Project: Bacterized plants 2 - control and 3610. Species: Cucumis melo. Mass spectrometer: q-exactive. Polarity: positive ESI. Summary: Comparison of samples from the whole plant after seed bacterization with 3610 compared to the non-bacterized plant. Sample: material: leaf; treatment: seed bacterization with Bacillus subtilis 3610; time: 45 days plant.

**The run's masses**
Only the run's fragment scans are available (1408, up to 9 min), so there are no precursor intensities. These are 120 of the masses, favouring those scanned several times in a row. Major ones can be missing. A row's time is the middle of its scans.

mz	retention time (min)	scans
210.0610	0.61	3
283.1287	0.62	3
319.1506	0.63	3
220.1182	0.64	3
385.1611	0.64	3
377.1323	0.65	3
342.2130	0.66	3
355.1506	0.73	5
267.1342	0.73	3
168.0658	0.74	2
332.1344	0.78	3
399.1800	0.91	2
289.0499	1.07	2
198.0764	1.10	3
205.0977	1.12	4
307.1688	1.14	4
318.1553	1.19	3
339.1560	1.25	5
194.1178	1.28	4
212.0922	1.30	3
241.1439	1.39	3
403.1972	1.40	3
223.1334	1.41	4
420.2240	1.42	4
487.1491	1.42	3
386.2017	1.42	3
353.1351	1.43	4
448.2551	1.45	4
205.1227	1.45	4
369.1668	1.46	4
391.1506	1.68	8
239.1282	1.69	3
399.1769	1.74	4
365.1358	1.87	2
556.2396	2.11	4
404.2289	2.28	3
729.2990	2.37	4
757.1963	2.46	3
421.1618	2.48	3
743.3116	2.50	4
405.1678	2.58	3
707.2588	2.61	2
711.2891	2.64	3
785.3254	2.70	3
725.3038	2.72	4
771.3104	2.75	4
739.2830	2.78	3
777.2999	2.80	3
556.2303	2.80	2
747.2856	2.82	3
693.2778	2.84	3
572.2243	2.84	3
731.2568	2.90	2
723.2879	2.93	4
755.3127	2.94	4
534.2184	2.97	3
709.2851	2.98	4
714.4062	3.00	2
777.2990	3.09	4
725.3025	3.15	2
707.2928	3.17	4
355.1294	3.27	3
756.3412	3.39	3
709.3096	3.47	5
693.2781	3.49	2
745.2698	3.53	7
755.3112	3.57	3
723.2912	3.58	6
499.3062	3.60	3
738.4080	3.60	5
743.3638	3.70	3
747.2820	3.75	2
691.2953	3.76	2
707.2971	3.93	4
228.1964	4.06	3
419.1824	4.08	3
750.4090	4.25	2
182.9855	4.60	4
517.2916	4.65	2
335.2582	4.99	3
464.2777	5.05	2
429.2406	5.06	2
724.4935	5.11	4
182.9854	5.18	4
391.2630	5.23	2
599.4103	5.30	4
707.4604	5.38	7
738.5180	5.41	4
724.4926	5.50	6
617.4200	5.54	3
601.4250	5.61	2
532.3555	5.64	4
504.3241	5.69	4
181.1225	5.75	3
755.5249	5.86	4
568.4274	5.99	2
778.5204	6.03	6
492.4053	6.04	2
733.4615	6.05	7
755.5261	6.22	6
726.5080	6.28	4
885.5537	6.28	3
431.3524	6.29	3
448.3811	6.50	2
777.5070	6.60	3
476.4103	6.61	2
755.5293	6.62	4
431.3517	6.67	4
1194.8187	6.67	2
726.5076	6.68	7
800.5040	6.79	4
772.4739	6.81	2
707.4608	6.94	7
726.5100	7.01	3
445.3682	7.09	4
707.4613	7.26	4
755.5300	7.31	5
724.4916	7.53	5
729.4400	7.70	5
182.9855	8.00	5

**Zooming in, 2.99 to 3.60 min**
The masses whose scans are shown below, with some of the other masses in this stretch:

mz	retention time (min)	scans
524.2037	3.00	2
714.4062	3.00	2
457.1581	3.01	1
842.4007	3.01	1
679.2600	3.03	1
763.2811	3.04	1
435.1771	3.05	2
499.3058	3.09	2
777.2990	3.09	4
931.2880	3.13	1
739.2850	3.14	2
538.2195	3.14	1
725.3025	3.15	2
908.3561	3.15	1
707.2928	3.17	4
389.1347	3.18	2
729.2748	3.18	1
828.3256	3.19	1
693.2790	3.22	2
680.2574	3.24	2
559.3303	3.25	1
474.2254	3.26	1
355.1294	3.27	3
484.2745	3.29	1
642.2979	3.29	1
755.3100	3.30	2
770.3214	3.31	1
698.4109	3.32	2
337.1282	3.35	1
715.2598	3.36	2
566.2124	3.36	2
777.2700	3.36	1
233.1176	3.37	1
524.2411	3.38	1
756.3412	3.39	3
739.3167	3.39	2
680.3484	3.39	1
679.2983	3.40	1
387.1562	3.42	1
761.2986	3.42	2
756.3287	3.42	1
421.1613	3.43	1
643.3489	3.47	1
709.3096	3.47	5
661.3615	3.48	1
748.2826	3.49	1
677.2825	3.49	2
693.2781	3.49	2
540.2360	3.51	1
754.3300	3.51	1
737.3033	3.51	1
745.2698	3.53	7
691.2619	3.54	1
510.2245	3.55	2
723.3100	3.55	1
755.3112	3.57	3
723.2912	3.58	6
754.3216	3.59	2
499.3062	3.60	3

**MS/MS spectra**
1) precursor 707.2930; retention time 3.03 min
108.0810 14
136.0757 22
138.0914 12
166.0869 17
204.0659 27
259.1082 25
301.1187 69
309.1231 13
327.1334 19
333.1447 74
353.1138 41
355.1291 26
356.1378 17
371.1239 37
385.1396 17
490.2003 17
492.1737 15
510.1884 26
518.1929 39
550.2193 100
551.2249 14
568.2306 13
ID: Tentative composition C36H43N4O11+. This scan alone may not settle the call.
Annotated peaks:
  108.0810 C7H10N+
  136.0757 C8H10NO+
  138.0914 C8H12NO+
  166.0869 C9H12NO2+
  204.0659 C11H10NO3+
  259.1082 C14H15N2O3+
  301.1187 C16H17N2O4+
  309.1231 C18H17N2O3+
  327.1334 C18H19N2O4+
  333.1447 C17H21N2O5+
  353.1138 C19H17N2O5+
  355.1291 C19H19N2O5+
  356.1378 C19H20N2O5+•
  371.1239 C19H19N2O6+
  385.1396 C20H21N2O6+
  490.2003 C29H30O7+•
  492.1737 C23H28N2O10+•
  510.1884 C26H28N3O8+
  518.1929 C28H28N3O7+
  550.2193 C29H32N3O8+
  568.2306 C29H34N3O9+

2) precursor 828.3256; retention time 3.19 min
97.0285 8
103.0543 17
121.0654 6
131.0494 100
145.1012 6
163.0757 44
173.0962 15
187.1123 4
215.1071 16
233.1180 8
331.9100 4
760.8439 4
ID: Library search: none. No formula scored well. Fragments with one fitting formula: 145.1012 C11H13+, 121.0654 C8H9O+, 103.0543 C8H7+, 97.0285 C5H5O2+.

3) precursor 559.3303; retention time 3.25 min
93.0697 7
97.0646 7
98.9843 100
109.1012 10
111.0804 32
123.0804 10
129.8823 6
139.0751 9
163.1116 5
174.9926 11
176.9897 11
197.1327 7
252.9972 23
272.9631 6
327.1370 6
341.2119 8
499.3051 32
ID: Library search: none. No formula scored well. Fragments with one fitting formula: 123.0804 C8H11O+, 111.0804 C7H11O+, 109.1012 C8H13+, 97.0646 C6H9O+, 93.0697 C7H9+.

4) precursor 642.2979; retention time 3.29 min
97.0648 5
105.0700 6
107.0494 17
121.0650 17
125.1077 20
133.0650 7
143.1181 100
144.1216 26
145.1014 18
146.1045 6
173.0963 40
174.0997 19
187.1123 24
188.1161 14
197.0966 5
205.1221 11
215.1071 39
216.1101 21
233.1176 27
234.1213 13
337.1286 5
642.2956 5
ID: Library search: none. No formula scored well. Fragments with one fitting formula: 145.1014 C11H13+, 143.1181 C7H15N2O+, 125.1077 C7H13N2+, 121.0650 C8H9O+, 107.0494 C7H7O+, 105.0700 C8H9+.

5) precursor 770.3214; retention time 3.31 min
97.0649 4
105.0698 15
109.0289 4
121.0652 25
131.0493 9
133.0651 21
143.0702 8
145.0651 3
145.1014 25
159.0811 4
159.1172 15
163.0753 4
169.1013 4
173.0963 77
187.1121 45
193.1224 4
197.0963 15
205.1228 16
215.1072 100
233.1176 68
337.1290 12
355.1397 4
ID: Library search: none. No formula scored well. Fragments with one fitting formula: 159.1172 C12H15+, 145.1014 C11H13+, 143.0702 C7H11O3+, 121.0652 C8H9O+, 105.0698 C8H9+.

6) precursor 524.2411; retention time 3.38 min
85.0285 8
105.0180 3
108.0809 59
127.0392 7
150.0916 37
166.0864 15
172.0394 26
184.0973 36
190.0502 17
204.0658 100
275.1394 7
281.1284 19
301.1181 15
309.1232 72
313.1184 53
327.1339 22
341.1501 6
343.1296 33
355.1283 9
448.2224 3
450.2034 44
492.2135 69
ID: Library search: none. No formula scored well. Mass differences fit CH4O to 492.2135. Fragments with one fitting formula: 150.0916 C9H12NO+, 127.0392 C6H7O3+, 108.0809 C7H10N+, 85.0285 C4H5O2+.

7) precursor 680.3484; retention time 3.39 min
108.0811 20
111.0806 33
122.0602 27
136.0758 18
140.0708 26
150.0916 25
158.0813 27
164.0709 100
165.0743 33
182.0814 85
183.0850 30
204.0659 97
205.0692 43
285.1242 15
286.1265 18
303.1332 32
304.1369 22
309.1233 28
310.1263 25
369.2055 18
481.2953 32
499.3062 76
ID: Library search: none. No formula scored well. Fragments with one fitting formula: 158.0813 C7H12NO3+, 150.0916 C9H12NO+, 140.0708 C7H10NO2+, 136.0758 C8H10NO+, 122.0602 C7H8NO+, 111.0806 C7H11O+, 108.0811 C7H10N+.

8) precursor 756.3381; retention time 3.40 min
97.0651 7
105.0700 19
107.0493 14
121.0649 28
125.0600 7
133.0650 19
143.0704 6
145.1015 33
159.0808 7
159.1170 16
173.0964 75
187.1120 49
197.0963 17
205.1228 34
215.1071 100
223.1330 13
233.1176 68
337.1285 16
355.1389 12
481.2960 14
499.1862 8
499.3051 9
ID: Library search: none. Tentative formulas, best first: C43H50NO11+, score 0.39. Fragments with one fitting formula: 159.1170 C12H15+, 145.1015 C11H13+, 143.0704 C7H11O3+, 125.0600 C7H9O2+, 121.0649 C8H9O+, 107.0493 C7H7O+, 105.0700 C8H9+, 97.0651 C6H9O+.

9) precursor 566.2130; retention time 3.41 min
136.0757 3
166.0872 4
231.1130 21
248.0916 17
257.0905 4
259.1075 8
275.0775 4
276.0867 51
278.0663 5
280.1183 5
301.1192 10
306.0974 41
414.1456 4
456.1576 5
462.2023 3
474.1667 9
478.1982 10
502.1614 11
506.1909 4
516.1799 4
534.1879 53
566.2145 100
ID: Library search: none. Tentative formulas, best first: C29H32N3O9+, score 0.13. Mass differences fit CH4O to 534.1879. Fragments with one fitting formula: 136.0757 C8H10NO+.

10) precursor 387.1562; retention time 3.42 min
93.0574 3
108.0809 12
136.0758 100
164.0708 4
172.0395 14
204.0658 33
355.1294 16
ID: Tentative composition C20H23N2O6+. This ion alone may not settle the call.
Annotated peaks:
  108.0809 C7H10N+
  136.0758 C8H10NO+
  164.0708 C9H10NO2+
  172.0395 C10H6NO2+
  204.0658 C11H10NO3+
  355.1294 C19H19N2O5+

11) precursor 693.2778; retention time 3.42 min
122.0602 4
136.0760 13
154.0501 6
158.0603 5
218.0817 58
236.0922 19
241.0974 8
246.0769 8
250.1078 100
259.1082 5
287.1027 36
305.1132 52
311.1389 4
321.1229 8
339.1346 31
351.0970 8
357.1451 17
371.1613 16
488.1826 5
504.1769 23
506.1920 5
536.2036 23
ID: Tentative composition C35H41N4O11+. This ion alone may not settle the call.
Annotated peaks:
  122.0602 C7H8NO+
  136.0760 C8H10NO+
  154.0501 C7H8NO3+
  158.0603 C10H8NO+
  218.0817 C12H12NO3+
  236.0922 C12H14NO4+
  241.0974 C14H13N2O2+
  246.0769 C13H12NO4+
  250.1078 C13H16NO4+
  259.1082 C14H15N2O3+
  287.1027 C15H15N2O4+
  305.1132 C15H17N2O5+
  311.1389 C18H19N2O3+
  321.1229 C19H17N2O3+
  339.1346 C19H19N2O4+
  351.0970 C19H15N2O5+
  357.1451 C19H21N2O5+
  371.1613 C20H23N2O5+
  488.1826 C27H26N3O6+
  504.1769 C27H26N3O7+
  506.1920 C27H28N3O7+
  536.2036 C28H30N3O8+

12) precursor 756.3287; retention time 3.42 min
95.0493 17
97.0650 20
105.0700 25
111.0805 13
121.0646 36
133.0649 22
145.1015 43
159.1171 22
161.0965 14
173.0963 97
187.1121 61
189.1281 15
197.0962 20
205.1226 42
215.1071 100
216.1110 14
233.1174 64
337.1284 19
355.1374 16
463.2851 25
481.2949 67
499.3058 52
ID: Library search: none. Tentative formulas, best first: C32H54NO19+, score 0.88. If right, neutral C32H50O19, [M+NH4]+. Under C32H54NO19+: assigned product ions: 499.3058 C30H43O6+, 481.2949 C30H41O5+, 463.2851 C30H39O4+, 337.1284 C17H21O7+, 233.1174 C14H17O3+, 215.1071 C14H15O2+, 205.1226 C13H17O2+, 197.0962 C14H13O+, 189.1281 C13H17O+, 187.1121 C13H15O+, 173.0963 C12H13O+, 161.0965 C11H13O+, 159.1171 C12H15+, 145.1015 C11H13+, 133.0649 C9H9O+, 121.0646 C8H9O+, 111.0805 C7H11O+, 105.0700 C8H9+, 97.0650 C6H9O+, 95.0493 C6H7O+.

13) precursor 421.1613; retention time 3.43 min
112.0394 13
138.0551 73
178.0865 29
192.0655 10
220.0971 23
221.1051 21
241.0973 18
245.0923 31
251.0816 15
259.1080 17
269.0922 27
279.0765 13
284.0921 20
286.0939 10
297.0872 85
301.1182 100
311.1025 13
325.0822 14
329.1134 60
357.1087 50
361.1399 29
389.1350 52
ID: Likely metal adduct ion.

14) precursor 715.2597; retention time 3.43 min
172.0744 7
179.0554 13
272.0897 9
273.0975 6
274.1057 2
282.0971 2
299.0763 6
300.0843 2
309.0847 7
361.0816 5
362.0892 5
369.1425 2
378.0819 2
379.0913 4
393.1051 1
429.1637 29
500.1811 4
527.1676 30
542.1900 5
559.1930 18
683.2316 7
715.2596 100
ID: Tentative composition C35H40N4NaO11+.
Annotated peaks:
  179.0554 C6H11O6+
  272.0897 C13H15NNaO4+
  274.1057 C13H17NNaO4+
  282.0971 C13H16NO6+
  300.0843 C14H15NNaO5+
  309.0847 C15H14N2NaO4+
  361.0816 C20H13N2O5+
  362.0892 C21H13N3NaO2+
  369.1425 C18H22N2NaO5+
  378.0819 C17H16NO9+
  379.0913 C18H16N2NaO6+
  542.1900 C28H29N3NaO7+
  683.2316 C34H36N4NaO10+
  715.2596 C35H40N4NaO11+ precursor

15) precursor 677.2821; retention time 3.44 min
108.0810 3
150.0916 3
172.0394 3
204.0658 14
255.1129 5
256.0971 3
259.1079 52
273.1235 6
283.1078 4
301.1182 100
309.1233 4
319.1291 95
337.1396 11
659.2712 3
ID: Tentative composition C35H41N4O10+. This scan alone may not settle the call.
Annotated peaks:
  204.0658 C11H10NO3+
  255.1129 C15H15N2O2+
  259.1079 C14H15N2O3+
  273.1235 C15H17N2O3+
  283.1078 C16H15N2O3+
  301.1182 C16H17N2O4+
  319.1291 C16H19N2O5+
  337.1396 C16H21N2O6+

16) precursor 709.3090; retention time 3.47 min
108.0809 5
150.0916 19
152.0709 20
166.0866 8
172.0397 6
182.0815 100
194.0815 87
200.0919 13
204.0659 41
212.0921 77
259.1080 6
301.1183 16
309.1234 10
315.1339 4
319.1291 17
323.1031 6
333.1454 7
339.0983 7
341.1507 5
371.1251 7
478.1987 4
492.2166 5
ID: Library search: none. Tentative formulas, best first: C36H45N4O11+, score 0.10. Fragments with one fitting formula: 166.0866 C9H12NO2+, 152.0709 C8H10NO2+, 150.0916 C9H12NO+, 108.0809 C7H10N+.

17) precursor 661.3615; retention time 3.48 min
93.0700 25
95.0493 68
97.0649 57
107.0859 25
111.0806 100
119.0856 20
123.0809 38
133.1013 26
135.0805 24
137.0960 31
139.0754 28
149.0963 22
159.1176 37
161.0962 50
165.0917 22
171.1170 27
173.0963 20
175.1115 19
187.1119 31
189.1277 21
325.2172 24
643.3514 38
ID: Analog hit: 3-Epi-Isocucurbitacin D | CC(C)(O)C=CC(=O)C(C)(O)C1C(O)CC2(C)C3CC=C4C(CC(=O)C(O)C4(C)C)C3(C)C(=O)CC12C | [M+H-H2O]+ | delta +162.0528 | +C6H10O5. Ion formula C36H53O11+. Suggests a hexose added (glycoside). Treat the relationship as a lead only.
Annotated peaks:
  93.0700 C7H9+
  95.0493 C6H7O+
  97.0649 C6H9O+
  107.0859 C8H11+
  111.0806 C7H11O+
  119.0856 C9H11+
  123.0809 C8H11O+
  133.1013 C10H13+
  135.0805 C9H11O+
  137.0960 C9H13O+
  139.0754 C8H11O2+
  149.0963 C10H13O+
  159.1176 C12H15+
  161.0962 C11H13O+
  165.0917 C10H13O2+
  171.1170 C13H15+
  173.0963 C12H13O+
  175.1115 C12H15O+
  187.1119 C13H15O+
  189.1277 C13H17O+
  325.2172 C22H29O2+

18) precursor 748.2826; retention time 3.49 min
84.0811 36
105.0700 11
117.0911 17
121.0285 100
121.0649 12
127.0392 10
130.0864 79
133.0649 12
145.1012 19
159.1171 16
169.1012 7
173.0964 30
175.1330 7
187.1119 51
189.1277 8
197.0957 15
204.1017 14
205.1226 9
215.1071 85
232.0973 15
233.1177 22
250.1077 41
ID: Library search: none. Tentative formulas, best first: C36H46NO16+, score 0.70. Under C36H46NO16+: fragment formulas: 250.1077 C13H16NO4+, 233.1177 C14H17O3+, 232.0973 C13H14NO3+, 215.1071 C14H15O2+, 205.1226 C13H17O2+, 204.1017 C12H14NO2+, 197.0957 C14H13O+, 189.1277 C13H17O+, 187.1119 C13H15O+, 175.1330 C9H19O3+, 173.0964 C12H13O+, 169.1012 C13H13+, 159.1171 C12H15+, 145.1012 C11H13+, 133.0649 C9H9O+, 127.0392 C6H7O3+, 121.0649 C8H9O+, 121.0285 C7H5O2+, 117.0911 C6H13O2+, 105.0700 C8H9+.

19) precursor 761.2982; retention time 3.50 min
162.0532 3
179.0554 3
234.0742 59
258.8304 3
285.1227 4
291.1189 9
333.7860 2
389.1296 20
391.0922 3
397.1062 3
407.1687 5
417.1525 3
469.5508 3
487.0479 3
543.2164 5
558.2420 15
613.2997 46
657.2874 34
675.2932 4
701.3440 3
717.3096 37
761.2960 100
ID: Likely formula C36H50O16 ([M+Na]+, ion C36H50NaO16+). This scan alone may not settle the call.
Annotated peaks:
  179.0554 C6H11O6+
  407.1687 C19H28NaO8+
  417.1525 C20H26NaO8+
  487.0479 C20H16NaO13+
  558.2420 C28H39NaO10+•
  657.2874 C33H46NaO12+
  717.3096 C35H50NaO14+
  761.2960 C36H50NaO16+ precursor

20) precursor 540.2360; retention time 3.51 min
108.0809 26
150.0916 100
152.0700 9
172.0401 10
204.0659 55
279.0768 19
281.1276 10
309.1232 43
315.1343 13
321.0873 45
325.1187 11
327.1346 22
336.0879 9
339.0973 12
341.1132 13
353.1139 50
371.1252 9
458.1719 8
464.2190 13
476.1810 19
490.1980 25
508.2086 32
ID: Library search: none. No formula scored well. Mass differences fit CH4O to 508.2086. Fragments with one fitting formula: 150.0916 C9H12NO+, 108.0809 C7H10N+.

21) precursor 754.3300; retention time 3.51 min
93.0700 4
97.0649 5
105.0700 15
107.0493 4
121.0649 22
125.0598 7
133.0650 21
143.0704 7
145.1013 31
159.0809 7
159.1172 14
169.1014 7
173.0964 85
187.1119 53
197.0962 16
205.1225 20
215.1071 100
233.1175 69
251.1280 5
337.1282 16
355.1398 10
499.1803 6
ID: Tentative composition C36H52NO16+.
Annotated peaks:
  93.0700 C7H9+
  97.0649 C6H9O+
  105.0700 C8H9+
  107.0493 C7H7O+
  121.0649 C8H9O+
  125.0598 C7H9O2+
  133.0650 C9H9O+
  143.0704 C7H11O3+
  145.1013 C11H13+
  159.0809 C11H11O+
  159.1172 C12H15+
  169.1014 C13H13+
  173.0964 C12H13O+
  187.1119 C13H15O+
  197.0962 C14H13O+
  205.1225 C13H17O2+
  215.1071 C14H15O2+
  233.1175 C14H17O3+
  251.1280 C14H19O4+
  337.1282 C17H21O7+
  355.1398 C17H23O8+
  499.1803 C23H31O12+

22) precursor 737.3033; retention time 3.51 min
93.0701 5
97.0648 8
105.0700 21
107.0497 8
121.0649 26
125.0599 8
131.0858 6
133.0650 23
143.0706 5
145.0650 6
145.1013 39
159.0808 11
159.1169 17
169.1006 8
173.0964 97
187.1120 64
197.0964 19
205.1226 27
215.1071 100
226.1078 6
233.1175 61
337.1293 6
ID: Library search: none. Tentative formulas, best first: C36H49O16+, score 0.86. If right, neutral C36H48O16, [M+H]+. Under C36H49O16+: peaks explained: 337.1293 C17H21O7+, 233.1175 C14H17O3+, 215.1071 C14H15O2+, 205.1226 C13H17O2+, 197.0964 C14H13O+, 187.1120 C13H15O+, 173.0964 C12H13O+, 169.1006 C13H13+, 159.1169 C12H15+, 159.0808 C11H11O+, 145.1013 C11H13+, 145.0650 C10H9O+, 143.0706 C7H11O3+, 133.0650 C9H9O+, 131.0858 C10H11+, 125.0599 C7H9O2+, 121.0649 C8H9O+, 107.0497 C7H7O+, 105.0700 C8H9+, 97.0648 C6H9O+, 93.0701 C7H9+.

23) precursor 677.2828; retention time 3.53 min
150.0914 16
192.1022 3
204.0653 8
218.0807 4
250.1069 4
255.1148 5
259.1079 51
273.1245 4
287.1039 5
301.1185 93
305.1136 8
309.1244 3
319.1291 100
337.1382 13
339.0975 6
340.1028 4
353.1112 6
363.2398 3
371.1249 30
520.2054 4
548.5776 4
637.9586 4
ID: Tentative composition C35H41N4O10+. This scan alone may not settle the call.
Annotated peaks:
  150.0914 C9H12NO+
  204.0653 C11H10NO3+
  250.1069 C13H16NO4+
  259.1079 C14H15N2O3+
  273.1245 C15H17N2O3+
  287.1039 C15H15N2O4+
  301.1185 C16H17N2O4+
  305.1136 C15H17N2O5+
  319.1291 C16H19N2O5+
  339.0975 C18H15N2O5+
  371.1249 C19H19N2O6+

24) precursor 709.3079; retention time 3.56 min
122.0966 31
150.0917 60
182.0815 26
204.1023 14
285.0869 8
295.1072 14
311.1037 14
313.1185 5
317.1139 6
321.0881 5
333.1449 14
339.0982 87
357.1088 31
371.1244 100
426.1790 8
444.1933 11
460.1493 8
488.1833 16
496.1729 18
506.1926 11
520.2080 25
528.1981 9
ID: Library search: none. No formula scored well. Fragments with one fitting formula: 150.0917 C9H12NO+, 122.0966 C8H12N+.

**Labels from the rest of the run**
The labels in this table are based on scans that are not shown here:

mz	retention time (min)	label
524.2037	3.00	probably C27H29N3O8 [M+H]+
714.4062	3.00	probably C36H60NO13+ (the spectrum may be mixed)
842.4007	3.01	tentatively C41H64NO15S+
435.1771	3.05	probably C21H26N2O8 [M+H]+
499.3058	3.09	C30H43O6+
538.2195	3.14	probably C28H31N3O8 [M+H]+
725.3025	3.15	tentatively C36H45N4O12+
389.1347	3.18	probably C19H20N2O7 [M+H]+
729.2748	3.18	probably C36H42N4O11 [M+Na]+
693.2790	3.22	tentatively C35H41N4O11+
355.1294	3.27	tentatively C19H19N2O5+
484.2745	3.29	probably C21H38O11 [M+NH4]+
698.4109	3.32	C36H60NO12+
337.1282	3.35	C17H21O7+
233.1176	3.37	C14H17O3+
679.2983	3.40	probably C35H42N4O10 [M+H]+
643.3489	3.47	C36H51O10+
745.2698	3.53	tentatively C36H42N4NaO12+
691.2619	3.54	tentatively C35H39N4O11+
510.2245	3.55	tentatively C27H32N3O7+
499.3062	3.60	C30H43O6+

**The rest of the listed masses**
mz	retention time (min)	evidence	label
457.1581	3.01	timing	probably [M+Na]+ of the molecule that gives 435.1771 (C21H26N2O8)
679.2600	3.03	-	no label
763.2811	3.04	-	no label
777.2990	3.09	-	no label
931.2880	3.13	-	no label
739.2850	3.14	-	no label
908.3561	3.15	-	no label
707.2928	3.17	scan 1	tentatively C36H43N4O11+
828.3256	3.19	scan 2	no label
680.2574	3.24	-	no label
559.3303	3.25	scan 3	no label
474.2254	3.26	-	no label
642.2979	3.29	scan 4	no label
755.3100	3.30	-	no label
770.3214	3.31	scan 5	no label
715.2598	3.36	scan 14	tentatively C35H40N4NaO11+
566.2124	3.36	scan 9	no label
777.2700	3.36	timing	probably [M+K]+ of the molecule that gives 761.2986 (C36H50O16)
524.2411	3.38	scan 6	no label
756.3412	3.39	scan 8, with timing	probably [M+NH4]+ of the molecule that gives 761.2986 (C36H50O16)
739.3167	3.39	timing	probably [M+H]+ of the molecule that gives 761.2986 (C36H50O16)
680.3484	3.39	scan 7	no label
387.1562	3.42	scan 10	tentatively C20H23N2O6+
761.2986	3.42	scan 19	probably C36H50O16 [M+Na]+
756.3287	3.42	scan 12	no label
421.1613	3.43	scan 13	probably a metal adduct ion
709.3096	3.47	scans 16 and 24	no label
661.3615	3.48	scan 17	C36H53O11+
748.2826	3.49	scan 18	no label
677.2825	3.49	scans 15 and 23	tentatively C35H41N4O10+
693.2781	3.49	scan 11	tentatively C35H41N4O11+
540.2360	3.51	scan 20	no label
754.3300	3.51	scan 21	tentatively C36H52NO16+
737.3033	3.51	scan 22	no label
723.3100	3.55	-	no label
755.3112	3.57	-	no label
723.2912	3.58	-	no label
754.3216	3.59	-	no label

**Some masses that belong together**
- At 3.05 min, 2 masses probably come from one molecule, C21H26N2O8: 435.1771 [M+H]+ and 457.1581 [M+Na]+.
- At 3.42 min, 4 masses probably come from one molecule, C36H50O16: 761.2986 [M+Na]+, 739.3167 [M+H]+, 756.3412 [M+NH4]+ and 777.2700 [M+K]+.